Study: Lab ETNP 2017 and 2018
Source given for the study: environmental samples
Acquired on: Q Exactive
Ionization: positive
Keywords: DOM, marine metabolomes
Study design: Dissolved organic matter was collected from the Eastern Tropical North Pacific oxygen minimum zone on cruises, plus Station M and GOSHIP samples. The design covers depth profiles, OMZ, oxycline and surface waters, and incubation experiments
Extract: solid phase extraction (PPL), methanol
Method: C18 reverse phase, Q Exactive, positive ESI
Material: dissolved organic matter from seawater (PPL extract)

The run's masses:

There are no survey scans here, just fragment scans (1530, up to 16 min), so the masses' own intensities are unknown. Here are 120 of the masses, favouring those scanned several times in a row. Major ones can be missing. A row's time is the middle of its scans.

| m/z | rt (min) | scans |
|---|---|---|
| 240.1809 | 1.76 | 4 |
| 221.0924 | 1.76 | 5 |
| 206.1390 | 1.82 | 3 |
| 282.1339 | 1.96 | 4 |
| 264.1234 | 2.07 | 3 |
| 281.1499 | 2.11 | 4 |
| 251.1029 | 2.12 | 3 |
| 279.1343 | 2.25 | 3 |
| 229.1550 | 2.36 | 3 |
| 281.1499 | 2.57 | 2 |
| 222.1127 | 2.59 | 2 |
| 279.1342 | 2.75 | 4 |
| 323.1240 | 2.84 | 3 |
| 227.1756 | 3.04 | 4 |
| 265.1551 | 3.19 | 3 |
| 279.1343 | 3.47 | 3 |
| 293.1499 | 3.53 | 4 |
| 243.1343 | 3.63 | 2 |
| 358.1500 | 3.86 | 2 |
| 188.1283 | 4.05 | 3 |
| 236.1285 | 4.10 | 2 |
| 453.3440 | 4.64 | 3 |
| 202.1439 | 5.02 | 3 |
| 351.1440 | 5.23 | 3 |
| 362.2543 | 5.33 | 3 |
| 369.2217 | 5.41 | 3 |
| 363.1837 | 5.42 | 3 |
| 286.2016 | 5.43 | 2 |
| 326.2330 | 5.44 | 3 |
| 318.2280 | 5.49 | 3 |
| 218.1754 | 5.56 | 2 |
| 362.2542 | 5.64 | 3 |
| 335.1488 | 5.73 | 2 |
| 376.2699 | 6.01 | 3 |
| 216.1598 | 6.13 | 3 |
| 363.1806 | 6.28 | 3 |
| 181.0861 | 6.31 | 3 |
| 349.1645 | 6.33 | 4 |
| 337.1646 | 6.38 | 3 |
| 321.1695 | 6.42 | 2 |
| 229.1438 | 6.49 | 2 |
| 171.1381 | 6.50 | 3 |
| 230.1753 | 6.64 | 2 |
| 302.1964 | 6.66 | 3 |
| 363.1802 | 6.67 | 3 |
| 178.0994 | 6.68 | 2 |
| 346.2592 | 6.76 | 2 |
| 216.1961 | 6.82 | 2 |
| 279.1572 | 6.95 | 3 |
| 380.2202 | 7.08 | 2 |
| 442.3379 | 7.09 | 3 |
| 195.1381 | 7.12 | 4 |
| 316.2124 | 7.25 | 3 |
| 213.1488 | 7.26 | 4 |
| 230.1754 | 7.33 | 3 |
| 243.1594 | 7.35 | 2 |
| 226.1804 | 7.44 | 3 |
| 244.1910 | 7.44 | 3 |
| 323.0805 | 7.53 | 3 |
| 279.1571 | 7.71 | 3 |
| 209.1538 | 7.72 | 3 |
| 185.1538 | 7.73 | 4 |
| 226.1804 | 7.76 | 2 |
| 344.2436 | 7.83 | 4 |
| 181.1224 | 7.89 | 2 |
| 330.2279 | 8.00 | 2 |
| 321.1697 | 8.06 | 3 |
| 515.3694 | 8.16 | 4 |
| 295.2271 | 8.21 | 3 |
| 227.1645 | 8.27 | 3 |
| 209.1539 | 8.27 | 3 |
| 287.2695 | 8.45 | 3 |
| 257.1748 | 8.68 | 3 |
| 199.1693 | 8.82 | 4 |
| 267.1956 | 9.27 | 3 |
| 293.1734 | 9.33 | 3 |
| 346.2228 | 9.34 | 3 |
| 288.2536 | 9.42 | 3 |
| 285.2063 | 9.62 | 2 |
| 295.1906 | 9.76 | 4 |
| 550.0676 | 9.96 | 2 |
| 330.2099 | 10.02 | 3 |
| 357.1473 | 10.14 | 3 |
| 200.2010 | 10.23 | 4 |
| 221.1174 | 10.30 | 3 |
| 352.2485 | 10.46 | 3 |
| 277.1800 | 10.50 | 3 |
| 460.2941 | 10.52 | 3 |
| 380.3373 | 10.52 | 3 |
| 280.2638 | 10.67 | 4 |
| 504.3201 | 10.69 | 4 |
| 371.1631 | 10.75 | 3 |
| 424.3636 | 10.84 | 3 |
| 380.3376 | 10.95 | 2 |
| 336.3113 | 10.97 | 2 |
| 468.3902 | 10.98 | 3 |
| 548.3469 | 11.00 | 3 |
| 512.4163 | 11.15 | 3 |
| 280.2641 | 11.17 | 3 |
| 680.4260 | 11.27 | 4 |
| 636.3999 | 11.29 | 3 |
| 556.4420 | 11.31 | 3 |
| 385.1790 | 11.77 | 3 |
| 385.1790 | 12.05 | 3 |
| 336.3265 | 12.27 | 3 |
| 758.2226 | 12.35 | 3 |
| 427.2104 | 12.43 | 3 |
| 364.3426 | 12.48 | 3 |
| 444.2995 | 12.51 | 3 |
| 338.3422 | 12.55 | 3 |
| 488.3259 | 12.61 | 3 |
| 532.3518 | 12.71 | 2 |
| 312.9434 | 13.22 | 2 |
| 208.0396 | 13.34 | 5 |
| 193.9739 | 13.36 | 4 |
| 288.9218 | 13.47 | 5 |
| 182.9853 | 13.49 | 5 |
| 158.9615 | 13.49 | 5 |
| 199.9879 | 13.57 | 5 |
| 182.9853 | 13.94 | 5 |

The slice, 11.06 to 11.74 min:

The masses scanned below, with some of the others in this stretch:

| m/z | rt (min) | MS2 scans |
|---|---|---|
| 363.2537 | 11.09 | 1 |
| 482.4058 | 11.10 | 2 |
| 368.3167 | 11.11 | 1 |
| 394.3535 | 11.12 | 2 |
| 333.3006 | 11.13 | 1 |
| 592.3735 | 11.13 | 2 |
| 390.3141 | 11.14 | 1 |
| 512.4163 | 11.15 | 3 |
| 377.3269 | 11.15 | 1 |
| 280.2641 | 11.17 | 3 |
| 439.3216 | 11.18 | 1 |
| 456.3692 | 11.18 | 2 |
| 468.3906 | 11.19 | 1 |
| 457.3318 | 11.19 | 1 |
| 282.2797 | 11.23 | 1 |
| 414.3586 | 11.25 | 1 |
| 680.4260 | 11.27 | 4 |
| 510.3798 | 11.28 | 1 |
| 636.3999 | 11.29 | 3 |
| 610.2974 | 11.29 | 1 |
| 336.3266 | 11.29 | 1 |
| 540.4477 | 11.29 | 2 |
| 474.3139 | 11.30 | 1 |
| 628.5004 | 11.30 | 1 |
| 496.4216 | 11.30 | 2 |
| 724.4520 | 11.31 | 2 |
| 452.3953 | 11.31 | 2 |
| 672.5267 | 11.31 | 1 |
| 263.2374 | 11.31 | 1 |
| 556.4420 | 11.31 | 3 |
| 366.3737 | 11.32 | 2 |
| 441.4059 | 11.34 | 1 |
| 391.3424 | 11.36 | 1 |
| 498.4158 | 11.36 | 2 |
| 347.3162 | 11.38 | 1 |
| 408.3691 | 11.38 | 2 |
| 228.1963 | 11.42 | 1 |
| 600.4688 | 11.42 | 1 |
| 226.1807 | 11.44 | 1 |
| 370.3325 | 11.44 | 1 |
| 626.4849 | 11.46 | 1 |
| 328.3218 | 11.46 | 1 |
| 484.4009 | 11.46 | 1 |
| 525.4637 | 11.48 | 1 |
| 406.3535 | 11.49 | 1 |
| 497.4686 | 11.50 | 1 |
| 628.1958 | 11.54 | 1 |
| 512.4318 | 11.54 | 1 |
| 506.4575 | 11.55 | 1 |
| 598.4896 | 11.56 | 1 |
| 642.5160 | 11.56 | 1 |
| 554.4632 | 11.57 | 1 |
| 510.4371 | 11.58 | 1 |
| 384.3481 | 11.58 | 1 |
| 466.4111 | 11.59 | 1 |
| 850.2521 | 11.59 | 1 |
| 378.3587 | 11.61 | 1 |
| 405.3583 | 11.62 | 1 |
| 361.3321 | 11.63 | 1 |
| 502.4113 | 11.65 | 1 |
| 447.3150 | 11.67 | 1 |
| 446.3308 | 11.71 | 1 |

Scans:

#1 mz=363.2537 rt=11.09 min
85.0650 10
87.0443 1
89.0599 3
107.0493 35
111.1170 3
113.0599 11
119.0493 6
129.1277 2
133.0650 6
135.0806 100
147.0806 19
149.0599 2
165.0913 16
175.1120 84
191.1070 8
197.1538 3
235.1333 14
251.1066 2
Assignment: Best ion formula, uncertain: C22H35O4+.
Fragment ions: 85.0650 C5H9O+; 107.0493 C7H7O+; 113.0599 C6H9O2+; 119.0493 C8H7O+; 133.0650 C9H9O+; 135.0806 C9H11O+; 147.0806 C10H11O+; 165.0913 C10H13O2+; 175.1120 C12H15O+; 191.1070 C12H15O2+; 235.1333 C14H19O3+

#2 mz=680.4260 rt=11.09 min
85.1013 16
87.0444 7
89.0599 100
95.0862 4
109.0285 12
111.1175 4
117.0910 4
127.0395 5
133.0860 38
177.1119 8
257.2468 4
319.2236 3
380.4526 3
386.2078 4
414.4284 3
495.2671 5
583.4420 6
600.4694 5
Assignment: [M+NH4]+ of C30H62O13S; a weak lead is CCCCCCCCCCCCOCCOCCOCCOCCOCCOCCOCCOCCOCCOS(=O)(=O)O or something close to it. Class: Organic sulfuric acids and derivatives.
Fragment ions: 85.1013 C6H13+; 87.0444 C4H7O2+; 89.0599 C4H9O2+; 109.0285 C6H5O2+; 127.0395 C6H7O3+; 133.0860 C6H13O3+; 177.1119 C8H17O4+; 583.4420 C30H63O10+

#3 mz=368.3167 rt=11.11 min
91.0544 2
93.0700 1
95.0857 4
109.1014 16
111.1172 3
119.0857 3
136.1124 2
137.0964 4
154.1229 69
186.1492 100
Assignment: Ion C22H42NO3+, likely [M+H]+ of C22H41NO3; structure open.
Fragment ions: 95.0857 C7H11+; 109.1014 C8H13+; 137.0964 C9H13O+; 154.1229 C9H16NO+; 186.1492 C10H20NO2+

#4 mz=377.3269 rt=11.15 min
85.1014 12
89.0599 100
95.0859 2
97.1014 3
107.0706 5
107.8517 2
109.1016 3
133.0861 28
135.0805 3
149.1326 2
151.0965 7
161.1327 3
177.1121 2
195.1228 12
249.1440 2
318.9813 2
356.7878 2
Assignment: Composition C21H45O5+; not identified further. Class: Organooxygen compounds.
Fragment ions: 85.1014 C6H13+; 107.0706 C4H11O3+; 151.0965 C6H15O4+; 195.1228 C8H19O5+

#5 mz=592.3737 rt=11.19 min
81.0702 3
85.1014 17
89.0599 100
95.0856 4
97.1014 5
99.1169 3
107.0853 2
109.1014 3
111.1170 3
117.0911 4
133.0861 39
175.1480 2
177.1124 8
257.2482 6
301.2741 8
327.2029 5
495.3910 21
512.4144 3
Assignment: [M+NH4]+ of C26H54O11S; a weak lead is CCCCCCCCCCCCOCCOCCOCCOCCOCCOCCOCCOS(=O)(=O)O or something close to it. Class: Organic sulfuric acids and derivatives.
Fragment ions: 85.1014 C6H13+; 89.0599 C4H9O2+; 97.1014 C7H13+; 117.0911 C6H13O2+; 133.0861 C6H13O3+; 177.1124 C8H17O4+; 257.2482 C16H33O2+; 301.2741 C18H37O3+; 327.2029 C14H31O8+; 495.3910 C26H55O8+

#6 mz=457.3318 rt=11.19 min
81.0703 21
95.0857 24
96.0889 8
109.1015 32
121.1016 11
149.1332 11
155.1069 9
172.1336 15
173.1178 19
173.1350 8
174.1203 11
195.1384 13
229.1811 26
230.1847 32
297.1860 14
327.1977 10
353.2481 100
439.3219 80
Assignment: Composition C29H45O4+; not identified further.
Fragment ions: 81.0703 C6H9+; 95.0857 C7H11+; 109.1015 C8H13+; 149.1332 C11H17+; 155.1069 C9H15O2+; 173.1178 C9H17O3+; 195.1384 C12H19O2+; 229.1811 C13H25O3+; 297.1860 C20H25O2+; 353.2481 C24H33O2+; 439.3219 C29H43O3+

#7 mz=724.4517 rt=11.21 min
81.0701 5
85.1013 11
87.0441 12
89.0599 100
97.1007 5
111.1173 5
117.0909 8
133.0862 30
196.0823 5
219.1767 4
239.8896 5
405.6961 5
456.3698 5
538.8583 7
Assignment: [M+NH4]+ of C32H66O14S; a weak lead is CCCCCCCCCCCCOCCOCCOCCOCCOCCOCCOCCOCCOCCOCCOS(=O)(=O)O or something close to it. This scan alone may not settle the call.
Fragment ions: 81.0701 C6H9+; 85.1013 C6H13+; 87.0441 C4H7O2+; 89.0599 C4H9O2+; 97.1007 C7H13+; 111.1173 C8H15+; 117.0909 C6H13O2+; 133.0862 C6H13O3+; 196.0823 C6H14NO6+

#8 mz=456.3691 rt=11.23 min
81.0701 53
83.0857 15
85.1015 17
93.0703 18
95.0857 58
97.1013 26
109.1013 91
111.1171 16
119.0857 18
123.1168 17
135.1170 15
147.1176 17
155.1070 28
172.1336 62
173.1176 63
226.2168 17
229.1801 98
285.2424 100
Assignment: Best ion formula, uncertain: C26H50NO5+.
Fragment ions: 81.0701 C6H9+; 83.0857 C6H11+; 85.1015 C6H13+; 93.0703 C7H9+; 95.0857 C7H11+; 97.1013 C7H13+; 109.1013 C8H13+; 111.1171 C8H15+; 119.0857 C9H11+; 123.1168 C9H15+; 135.1170 C10H15+; 147.1176 C11H15+; 155.1070 C9H15O2+; 172.1336 C9H18NO2+; 173.1176 C9H17O3+; 226.2168 C14H28NO+; 229.1801 C13H25O3+; 285.2424 C17H33O3+

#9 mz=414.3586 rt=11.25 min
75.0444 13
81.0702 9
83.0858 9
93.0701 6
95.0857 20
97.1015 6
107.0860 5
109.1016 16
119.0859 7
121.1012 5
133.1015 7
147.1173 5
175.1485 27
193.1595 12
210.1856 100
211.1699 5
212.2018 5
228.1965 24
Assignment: Best ion formula, uncertain: C24H48NO4+.
Fragment ions: 75.0444 C3H7O2+; 81.0702 C6H9+; 83.0858 C6H11+; 93.0701 C7H9+; 95.0857 C7H11+; 97.1015 C7H13+; 107.0860 C8H11+; 109.1016 C8H13+; 119.0859 C9H11+; 133.1015 C10H13+; 147.1173 C11H15+; 175.1485 C13H19+; 193.1595 C13H21O+; 210.1856 C13H24NO+; 211.1699 C13H23O2+; 212.2018 C13H26NO+; 228.1965 C13H26NO2+

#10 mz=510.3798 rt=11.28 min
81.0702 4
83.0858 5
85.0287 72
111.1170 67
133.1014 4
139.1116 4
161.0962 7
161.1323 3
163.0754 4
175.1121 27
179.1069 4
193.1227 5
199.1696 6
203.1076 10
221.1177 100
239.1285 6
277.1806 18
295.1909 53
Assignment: Composition C29H52NO6+; not identified further.
Fragment ions: 83.0858 C6H11+; 85.0287 C4H5O2+; 111.1170 C8H15+; 161.0962 C11H13O+; 163.0754 C10H11O2+; 175.1121 C12H15O+; 193.1227 C12H17O2+; 199.1696 C12H23O2+; 203.1076 C13H15O2+; 221.1177 C13H17O3+; 239.1285 C13H19O4+; 277.1806 C17H25O3+; 295.1909 C17H27O4+

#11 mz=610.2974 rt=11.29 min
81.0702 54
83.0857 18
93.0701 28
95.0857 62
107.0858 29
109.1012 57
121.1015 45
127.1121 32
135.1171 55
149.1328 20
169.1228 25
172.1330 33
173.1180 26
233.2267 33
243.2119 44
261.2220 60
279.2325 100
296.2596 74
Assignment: Fragments with one fitting formula: 173.1180 C9H17O3+, 172.1330 C9H18NO2+, 169.1228 C10H17O2+, 149.1328 C11H17+, 135.1171 C10H15+, 127.1121 C8H15O+, 109.1012 C8H13+, 107.0858 C8H11+, 95.0857 C7H11+, 93.0701 C7H9+, 83.0857 C6H11+, 81.0702 C6H9+. Tentative formulas, best first: C29H44N3O11+ 0.35.

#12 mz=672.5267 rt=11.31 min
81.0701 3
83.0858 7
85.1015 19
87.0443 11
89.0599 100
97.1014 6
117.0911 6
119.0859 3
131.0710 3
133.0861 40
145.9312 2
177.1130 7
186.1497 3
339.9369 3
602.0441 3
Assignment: Ion C34H74NO11+, likely [M+NH4]+ of C34H70O11; structure open. Class: Organooxygen compounds.
Fragment ions: 83.0858 C6H11+; 85.1015 C6H13+; 87.0443 C4H7O2+; 89.0599 C4H9O2+; 97.1014 C7H13+; 117.0911 C6H13O2+; 133.0861 C6H13O3+; 177.1130 C8H17O4+

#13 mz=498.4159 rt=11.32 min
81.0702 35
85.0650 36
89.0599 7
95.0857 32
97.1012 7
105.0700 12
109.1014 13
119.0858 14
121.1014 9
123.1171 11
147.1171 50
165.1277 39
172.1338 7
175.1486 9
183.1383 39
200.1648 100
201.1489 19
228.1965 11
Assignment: Best ion formula, uncertain: C29H56NO5+.
Fragment ions: 81.0702 C6H9+; 85.0650 C5H9O+; 95.0857 C7H11+; 97.1012 C7H13+; 105.0700 C8H9+; 109.1014 C8H13+; 119.0858 C9H11+; 123.1171 C9H15+; 147.1171 C11H15+; 165.1277 C11H17O+; 172.1338 C9H18NO2+; 175.1486 C13H19+; 183.1383 C11H19O2+; 200.1648 C11H22NO2+; 201.1489 C11H21O3+; 228.1965 C13H26NO2+

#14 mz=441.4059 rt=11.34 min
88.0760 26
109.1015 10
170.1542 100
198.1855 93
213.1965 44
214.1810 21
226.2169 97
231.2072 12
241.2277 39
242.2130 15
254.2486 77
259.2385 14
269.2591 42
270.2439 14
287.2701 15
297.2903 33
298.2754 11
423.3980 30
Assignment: Ion C26H53N2O3+, likely [M+H]+ of C26H52N2O3; structure open. Class: Fatty Acyls.
Fragment ions: 88.0760 C4H10NO+; 109.1015 C8H13+; 170.1542 C10H20NO+; 198.1855 C12H24NO+; 213.1965 C12H25N2O+; 214.1810 C12H24NO2+; 226.2169 C14H28NO+; 231.2072 C12H27N2O2+; 241.2277 C14H29N2O+; 254.2486 C16H32NO+; 259.2385 C14H31N2O2+; 269.2591 C16H33N2O+; 270.2439 C16H32NO2+; 287.2701 C16H35N2O2+; 297.2903 C18H37N2O+; 298.2754 C18H36NO2+

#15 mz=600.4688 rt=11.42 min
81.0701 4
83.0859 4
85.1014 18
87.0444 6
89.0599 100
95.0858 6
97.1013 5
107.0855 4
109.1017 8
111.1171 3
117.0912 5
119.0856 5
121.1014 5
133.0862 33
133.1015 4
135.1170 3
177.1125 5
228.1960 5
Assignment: [M+NH4]+ of C30H62O10; probably Polidocanol, CCCCCCCCCCCCOCCOCCOCCOCCOCCOCCOCCOCCOCCO or a near isomer. Class: Organooxygen compounds.
Fragment ions: 81.0701 C6H9+; 85.1014 C6H13+; 87.0444 C4H7O2+; 89.0599 C4H9O2+; 95.0858 C7H11+; 97.1013 C7H13+; 107.0855 C8H11+; 109.1017 C8H13+; 117.0912 C6H13O2+; 119.0856 C9H11+; 133.0862 C6H13O3+; 133.1015 C10H13+; 177.1125 C8H17O4+; 228.1960 C13H26NO2+

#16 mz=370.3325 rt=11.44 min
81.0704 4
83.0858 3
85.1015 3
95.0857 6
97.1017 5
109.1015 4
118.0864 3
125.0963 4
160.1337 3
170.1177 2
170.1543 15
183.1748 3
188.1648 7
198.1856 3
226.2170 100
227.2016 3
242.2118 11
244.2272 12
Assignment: Ion C22H44NO3+, likely [M+H]+ of C22H43NO3; structure open.
Fragment ions: 95.0857 C7H11+; 97.1017 C7H13+; 109.1015 C8H13+; 125.0963 C8H13O+; 170.1543 C10H20NO+; 188.1648 C10H22NO2+; 226.2170 C14H28NO+; 242.2118 C14H28NO2+; 244.2272 C14H30NO2+

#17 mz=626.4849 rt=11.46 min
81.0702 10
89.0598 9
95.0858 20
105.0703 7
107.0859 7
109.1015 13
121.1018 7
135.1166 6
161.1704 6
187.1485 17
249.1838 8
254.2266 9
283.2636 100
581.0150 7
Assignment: Best ion formula, uncertain: C32H68NO10+.
Fragment ions: 81.0702 C6H9+; 89.0598 C4H9O2+; 95.0858 C7H11+; 105.0703 C8H9+; 107.0859 C8H11+; 109.1015 C8H13+; 135.1166 C10H15+; 187.1485 C14H19+; 283.2636 C18H35O2+

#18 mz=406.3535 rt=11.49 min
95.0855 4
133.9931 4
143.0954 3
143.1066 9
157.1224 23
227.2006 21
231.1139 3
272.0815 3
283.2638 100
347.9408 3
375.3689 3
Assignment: Best ion formula, uncertain: C22H48NO5+. Much of the strong signal is not assigned to this ion.

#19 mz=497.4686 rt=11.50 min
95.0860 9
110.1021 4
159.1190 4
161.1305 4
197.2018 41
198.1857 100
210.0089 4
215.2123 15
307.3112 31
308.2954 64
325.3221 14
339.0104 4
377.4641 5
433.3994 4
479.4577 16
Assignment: Ion C30H61N2O3+, likely [M+H]+ of C30H60N2O3; structure open. Class: Fatty Acyls.
Fragment ions: 95.0860 C7H11+; 197.2018 C12H25N2+; 198.1857 C12H24NO+; 215.2123 C12H27N2O+; 307.3112 C20H39N2+; 308.2954 C20H38NO+; 325.3221 C20H41N2O+; 479.4577 C30H59N2O2+
Ranked candidates for C30H60N2O3 [M+H]+: N-[2-(decanoylamino)ethyl]-12-hydroxyoctadecanamide, CCCCCCCCCC(=O)NCCNC(=O)CCCCCCCCCCC(O)CCCCCC 0.48; not listed 0.52

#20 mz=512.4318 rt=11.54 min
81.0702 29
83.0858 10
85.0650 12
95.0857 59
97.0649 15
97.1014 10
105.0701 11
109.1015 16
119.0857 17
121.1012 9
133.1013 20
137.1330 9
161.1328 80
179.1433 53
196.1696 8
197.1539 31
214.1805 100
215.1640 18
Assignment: Composition C30H58NO5+; not identified further.
Fragment ions: 81.0702 C6H9+; 83.0858 C6H11+; 85.0650 C5H9O+; 95.0857 C7H11+; 97.0649 C6H9O+; 97.1014 C7H13+; 105.0701 C8H9+; 109.1015 C8H13+; 119.0857 C9H11+; 133.1013 C10H13+; 137.1330 C10H17+; 161.1328 C12H17+; 179.1433 C12H19O+; 196.1696 C12H22NO+; 197.1539 C12H21O2+; 214.1805 C12H24NO2+; 215.1640 C12H23O3+

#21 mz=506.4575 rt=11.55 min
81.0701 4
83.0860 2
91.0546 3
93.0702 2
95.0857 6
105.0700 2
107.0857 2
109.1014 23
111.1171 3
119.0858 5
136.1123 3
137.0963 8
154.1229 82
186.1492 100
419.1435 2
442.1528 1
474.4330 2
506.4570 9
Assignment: Composition C32H60NO3+; not identified further.
Fragment ions: 95.0857 C7H11+; 109.1014 C8H13+; 119.0858 C9H11+; 137.0963 C9H13O+; 154.1229 C9H16NO+; 186.1492 C10H20NO2+; 506.4570 C32H60NO3+ (precursor)

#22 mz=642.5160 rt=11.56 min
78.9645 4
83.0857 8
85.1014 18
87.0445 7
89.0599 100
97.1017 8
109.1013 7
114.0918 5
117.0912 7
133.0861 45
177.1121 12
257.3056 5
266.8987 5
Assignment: Ion C33H72NO10+, likely [M+NH4]+ of C33H68O10; structure open. Class: Organooxygen compounds.
Fragment ions: 83.0857 C6H11+; 85.1014 C6H13+; 87.0445 C4H7O2+; 89.0599 C4H9O2+; 97.1017 C7H13+; 109.1013 C8H13+; 117.0912 C6H13O2+; 133.0861 C6H13O3+; 177.1121 C8H17O4+
Ranked candidates for C33H68O10 [M+NH4]+: CCCCCCCCCCCCCCCOCCOCCOCCOCCOCCOCCOCCOCCOCCO 0.51; not listed 0.49

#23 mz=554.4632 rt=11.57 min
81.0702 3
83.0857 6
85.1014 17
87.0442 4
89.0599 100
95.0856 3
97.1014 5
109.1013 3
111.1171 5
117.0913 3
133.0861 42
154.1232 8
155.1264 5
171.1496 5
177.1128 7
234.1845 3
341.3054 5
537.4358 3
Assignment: Ion C29H64NO8+, likely [M+NH4]+ of C29H60O8; structure open. Class: Organooxygen compounds.
Fragment ions: 83.0857 C6H11+; 85.1014 C6H13+; 97.1014 C7H13+; 111.1171 C8H15+; 154.1232 C9H16NO+
Ranked candidates for C29H60O8 [M+NH4]+: CCCCCCCCCCCCCCCOCCOCCOCCOCCOCCOCCOCCO 0.48; not listed 0.52

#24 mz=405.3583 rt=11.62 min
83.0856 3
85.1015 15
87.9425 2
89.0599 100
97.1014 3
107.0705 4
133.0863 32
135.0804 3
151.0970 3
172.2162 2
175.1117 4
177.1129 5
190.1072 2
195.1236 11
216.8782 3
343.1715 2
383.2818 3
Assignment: [M+H]+ of C23H48O5; a weak lead is 2-[2-[2-(2-pentadecoxyethoxy)ethoxy]ethoxy]ethanol, CCCCCCCCCCCCCCCOCCOCCOCCOCCO or something close to it. Class: Organooxygen compounds.
Fragment ions: 85.1015 C6H13+; 107.0705 C4H11O3+; 195.1236 C8H19O5+

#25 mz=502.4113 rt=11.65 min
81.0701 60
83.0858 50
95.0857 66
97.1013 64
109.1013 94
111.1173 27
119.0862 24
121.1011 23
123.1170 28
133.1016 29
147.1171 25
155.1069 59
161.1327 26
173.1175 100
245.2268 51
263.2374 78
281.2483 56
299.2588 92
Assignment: Ion C28H56NO6+, likely [M+NH4]+ of C28H52O6; structure open.
Fragment ions: 81.0701 C6H9+; 83.0858 C6H11+; 95.0857 C7H11+; 97.1013 C7H13+; 109.1013 C8H13+; 111.1173 C8H15+; 119.0862 C9H11+; 123.1170 C9H15+; 133.1016 C10H13+; 147.1171 C11H15+; 155.1069 C9H15O2+; 161.1327 C12H17+; 173.1175 C9H17O3+; 245.2268 C18H29+; 263.2374 C18H31O+; 281.2483 C18H33O2+; 299.2588 C18H35O3+

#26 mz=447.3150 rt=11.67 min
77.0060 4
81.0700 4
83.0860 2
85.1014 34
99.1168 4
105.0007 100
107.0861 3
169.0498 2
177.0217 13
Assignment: Ion C24H47O5S+, likely [M+H]+ of C24H46O5S; structure open.
Fragment ions: 77.0060 C2H5OS+; 85.1014 C6H13+; 99.1168 C7H15+; 105.0007 C3H5O2S+; 177.0217 C6H9O4S+

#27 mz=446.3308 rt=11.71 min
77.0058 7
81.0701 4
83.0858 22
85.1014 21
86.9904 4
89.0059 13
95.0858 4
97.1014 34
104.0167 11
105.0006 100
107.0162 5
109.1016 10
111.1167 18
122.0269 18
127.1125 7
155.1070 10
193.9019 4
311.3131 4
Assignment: Ion C24H48NO4S+, likely [M+H]+ of C24H47NO4S; structure open. Class: Carboxylic acids and derivatives.
Fragment ions: 77.0058 C2H5OS+; 83.0858 C6H11+; 85.1014 C6H13+; 86.9904 C3H3OS+; 89.0059 C3H5OS+; 97.1014 C7H13+; 104.0167 C3H6NOS+; 105.0006 C3H5O2S+; 107.0162 C3H7O2S+; 109.1016 C8H13+; 111.1167 C8H15+; 122.0269 C3H8NO2S+; 127.1125 C8H15O+; 155.1070 C9H15O2+
Ranked candidates for C24H47NO4S [M+H]+: CCCCCCCCCCCCCCCCCCOC(=O)CCSCC(N)C(=O)O (in silico) 0.22; not listed 0.78

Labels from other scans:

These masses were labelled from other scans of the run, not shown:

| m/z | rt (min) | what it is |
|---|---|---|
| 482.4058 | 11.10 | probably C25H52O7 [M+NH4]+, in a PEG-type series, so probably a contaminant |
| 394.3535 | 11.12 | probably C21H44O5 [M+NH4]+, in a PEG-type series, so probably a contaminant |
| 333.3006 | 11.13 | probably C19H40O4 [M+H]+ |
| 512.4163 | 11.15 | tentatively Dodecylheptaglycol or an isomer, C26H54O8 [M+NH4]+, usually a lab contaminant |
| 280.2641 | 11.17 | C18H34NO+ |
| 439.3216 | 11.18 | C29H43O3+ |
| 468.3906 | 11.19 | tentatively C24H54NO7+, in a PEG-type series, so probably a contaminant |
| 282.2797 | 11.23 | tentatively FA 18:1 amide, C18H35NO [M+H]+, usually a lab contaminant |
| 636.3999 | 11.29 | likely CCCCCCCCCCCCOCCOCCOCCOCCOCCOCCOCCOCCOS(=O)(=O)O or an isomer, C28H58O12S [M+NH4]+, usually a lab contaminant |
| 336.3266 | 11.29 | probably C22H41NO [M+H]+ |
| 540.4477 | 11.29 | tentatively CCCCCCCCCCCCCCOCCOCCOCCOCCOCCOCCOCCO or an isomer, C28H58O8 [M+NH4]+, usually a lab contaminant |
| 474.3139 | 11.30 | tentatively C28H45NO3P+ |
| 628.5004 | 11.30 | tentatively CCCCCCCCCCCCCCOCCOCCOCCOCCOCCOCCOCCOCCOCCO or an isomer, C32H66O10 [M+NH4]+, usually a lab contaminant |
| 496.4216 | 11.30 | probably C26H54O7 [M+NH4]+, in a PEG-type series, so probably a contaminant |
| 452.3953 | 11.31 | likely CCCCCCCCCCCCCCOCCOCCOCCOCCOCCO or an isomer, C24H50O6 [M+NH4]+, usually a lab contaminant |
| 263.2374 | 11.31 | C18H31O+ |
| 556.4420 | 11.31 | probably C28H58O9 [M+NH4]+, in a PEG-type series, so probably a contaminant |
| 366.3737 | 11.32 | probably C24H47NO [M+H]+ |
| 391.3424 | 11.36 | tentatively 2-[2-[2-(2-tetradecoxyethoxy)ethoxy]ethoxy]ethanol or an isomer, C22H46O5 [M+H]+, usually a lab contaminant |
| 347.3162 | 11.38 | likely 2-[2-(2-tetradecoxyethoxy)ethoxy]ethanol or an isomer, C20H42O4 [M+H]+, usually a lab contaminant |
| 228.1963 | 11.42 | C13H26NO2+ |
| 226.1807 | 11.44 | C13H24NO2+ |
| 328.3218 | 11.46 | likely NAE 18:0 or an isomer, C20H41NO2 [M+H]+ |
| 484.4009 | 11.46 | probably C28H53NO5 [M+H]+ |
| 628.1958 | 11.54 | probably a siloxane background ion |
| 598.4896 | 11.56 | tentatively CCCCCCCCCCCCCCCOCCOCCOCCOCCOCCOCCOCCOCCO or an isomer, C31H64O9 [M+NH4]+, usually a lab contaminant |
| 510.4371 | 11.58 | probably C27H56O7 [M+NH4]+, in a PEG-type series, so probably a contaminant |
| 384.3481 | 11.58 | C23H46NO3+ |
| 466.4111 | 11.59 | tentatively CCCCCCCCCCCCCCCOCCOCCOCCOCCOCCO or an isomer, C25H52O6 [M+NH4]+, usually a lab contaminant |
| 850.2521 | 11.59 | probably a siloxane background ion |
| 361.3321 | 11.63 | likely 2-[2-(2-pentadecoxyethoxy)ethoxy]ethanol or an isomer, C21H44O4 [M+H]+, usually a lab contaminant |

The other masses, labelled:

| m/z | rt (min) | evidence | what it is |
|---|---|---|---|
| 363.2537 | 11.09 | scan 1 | tentatively C22H35O4+ |
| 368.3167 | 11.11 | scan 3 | probably C22H41NO3 [M+H]+ |
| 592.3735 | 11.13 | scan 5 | tentatively CCCCCCCCCCCCOCCOCCOCCOCCOCCOCCOCCOS(=O)(=O)O or an isomer, C26H54O11S [M+NH4]+, usually a lab contaminant |
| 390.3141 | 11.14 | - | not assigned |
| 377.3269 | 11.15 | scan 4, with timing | probably [M+H]+ of the molecule that gives 394.3535 (C21H44O5), in a PEG-type series, so probably a contaminant |
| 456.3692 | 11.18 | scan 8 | tentatively C26H50NO5+ |
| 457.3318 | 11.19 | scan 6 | C29H45O4+ |
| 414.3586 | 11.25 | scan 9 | tentatively C24H48NO4+ |
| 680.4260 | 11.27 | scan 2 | tentatively CCCCCCCCCCCCOCCOCCOCCOCCOCCOCCOCCOCCOCCOS(=O)(=O)O or an isomer, C30H62O13S [M+NH4]+, usually a lab contaminant |
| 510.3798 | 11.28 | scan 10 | C29H52NO6+ |
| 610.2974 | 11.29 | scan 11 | not assigned |
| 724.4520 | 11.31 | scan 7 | tentatively CCCCCCCCCCCCOCCOCCOCCOCCOCCOCCOCCOCCOCCOCCOS(=O)(=O)O or an isomer, C32H66O14S [M+NH4]+, usually a lab contaminant |
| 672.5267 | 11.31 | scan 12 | probably C34H70O11 [M+NH4]+, in a PEG-type series, so probably a contaminant |
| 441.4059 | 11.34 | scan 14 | probably C26H52N2O3 [M+H]+ |
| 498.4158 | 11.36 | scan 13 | tentatively C29H56NO5+ |
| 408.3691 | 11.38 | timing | probably [M+NH4]+ of the molecule that gives 391.3424 (C22H46O5), usually a lab contaminant |
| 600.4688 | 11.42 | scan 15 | likely Polidocanol or an isomer, C30H62O10 [M+NH4]+, usually a lab contaminant |
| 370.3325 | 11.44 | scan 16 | probably C22H43NO3 [M+H]+ |
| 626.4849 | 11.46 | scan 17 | tentatively C32H68NO10+ |
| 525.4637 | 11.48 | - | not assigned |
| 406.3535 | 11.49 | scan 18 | tentatively C22H48NO5+ (the spectrum may be mixed) |
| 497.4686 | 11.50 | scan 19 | probably C30H60N2O3 [M+H]+ |
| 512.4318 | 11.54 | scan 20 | C30H58NO5+ |
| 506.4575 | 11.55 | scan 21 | C32H60NO3+ |
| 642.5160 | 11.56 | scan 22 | probably C33H68O10 [M+NH4]+, in a PEG-type series, so probably a contaminant |
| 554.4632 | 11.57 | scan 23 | probably C29H60O8 [M+NH4]+, in a PEG-type series, so probably a contaminant |
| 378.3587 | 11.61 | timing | probably [M+NH4]+ of the molecule that gives 361.3321 (likely 2-[2-(2-pentadecoxyethoxy)ethoxy]ethanol or an isomer), usually a lab contaminant |
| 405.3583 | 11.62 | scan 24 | tentatively 2-[2-[2-(2-pentadecoxyethoxy)ethoxy]ethoxy]ethanol or an isomer, C23H48O5 [M+H]+, usually a lab contaminant |
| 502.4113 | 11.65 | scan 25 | probably C28H52O6 [M+NH4]+ |
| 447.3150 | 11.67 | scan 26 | probably C24H46O5S [M+H]+ |
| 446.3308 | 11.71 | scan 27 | probably C24H47NO4S [M+H]+ |

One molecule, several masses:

- At 11.12 min, 2 masses probably come from one molecule, C21H44O5, in a PEG-type series, so probably a contaminant: 394.3535 [M+NH4]+ and 377.3269 [M+H]+.
- At 11.36 min, 2 masses probably come from one molecule, tentatively 2-[2-[2-(2-tetradecoxyethoxy)ethoxy]ethoxy]ethanol or an isomer (C22H46O5), usually a lab contaminant: 391.3424 [M+H]+ and 408.3691 [M+NH4]+.
- At 11.63 min, 2 masses probably come from one molecule, likely 2-[2-(2-pentadecoxyethoxy)ethoxy]ethanol or an isomer (C21H44O4), usually a lab contaminant: 361.3321 [M+H]+ and 378.3587 [M+NH4]+.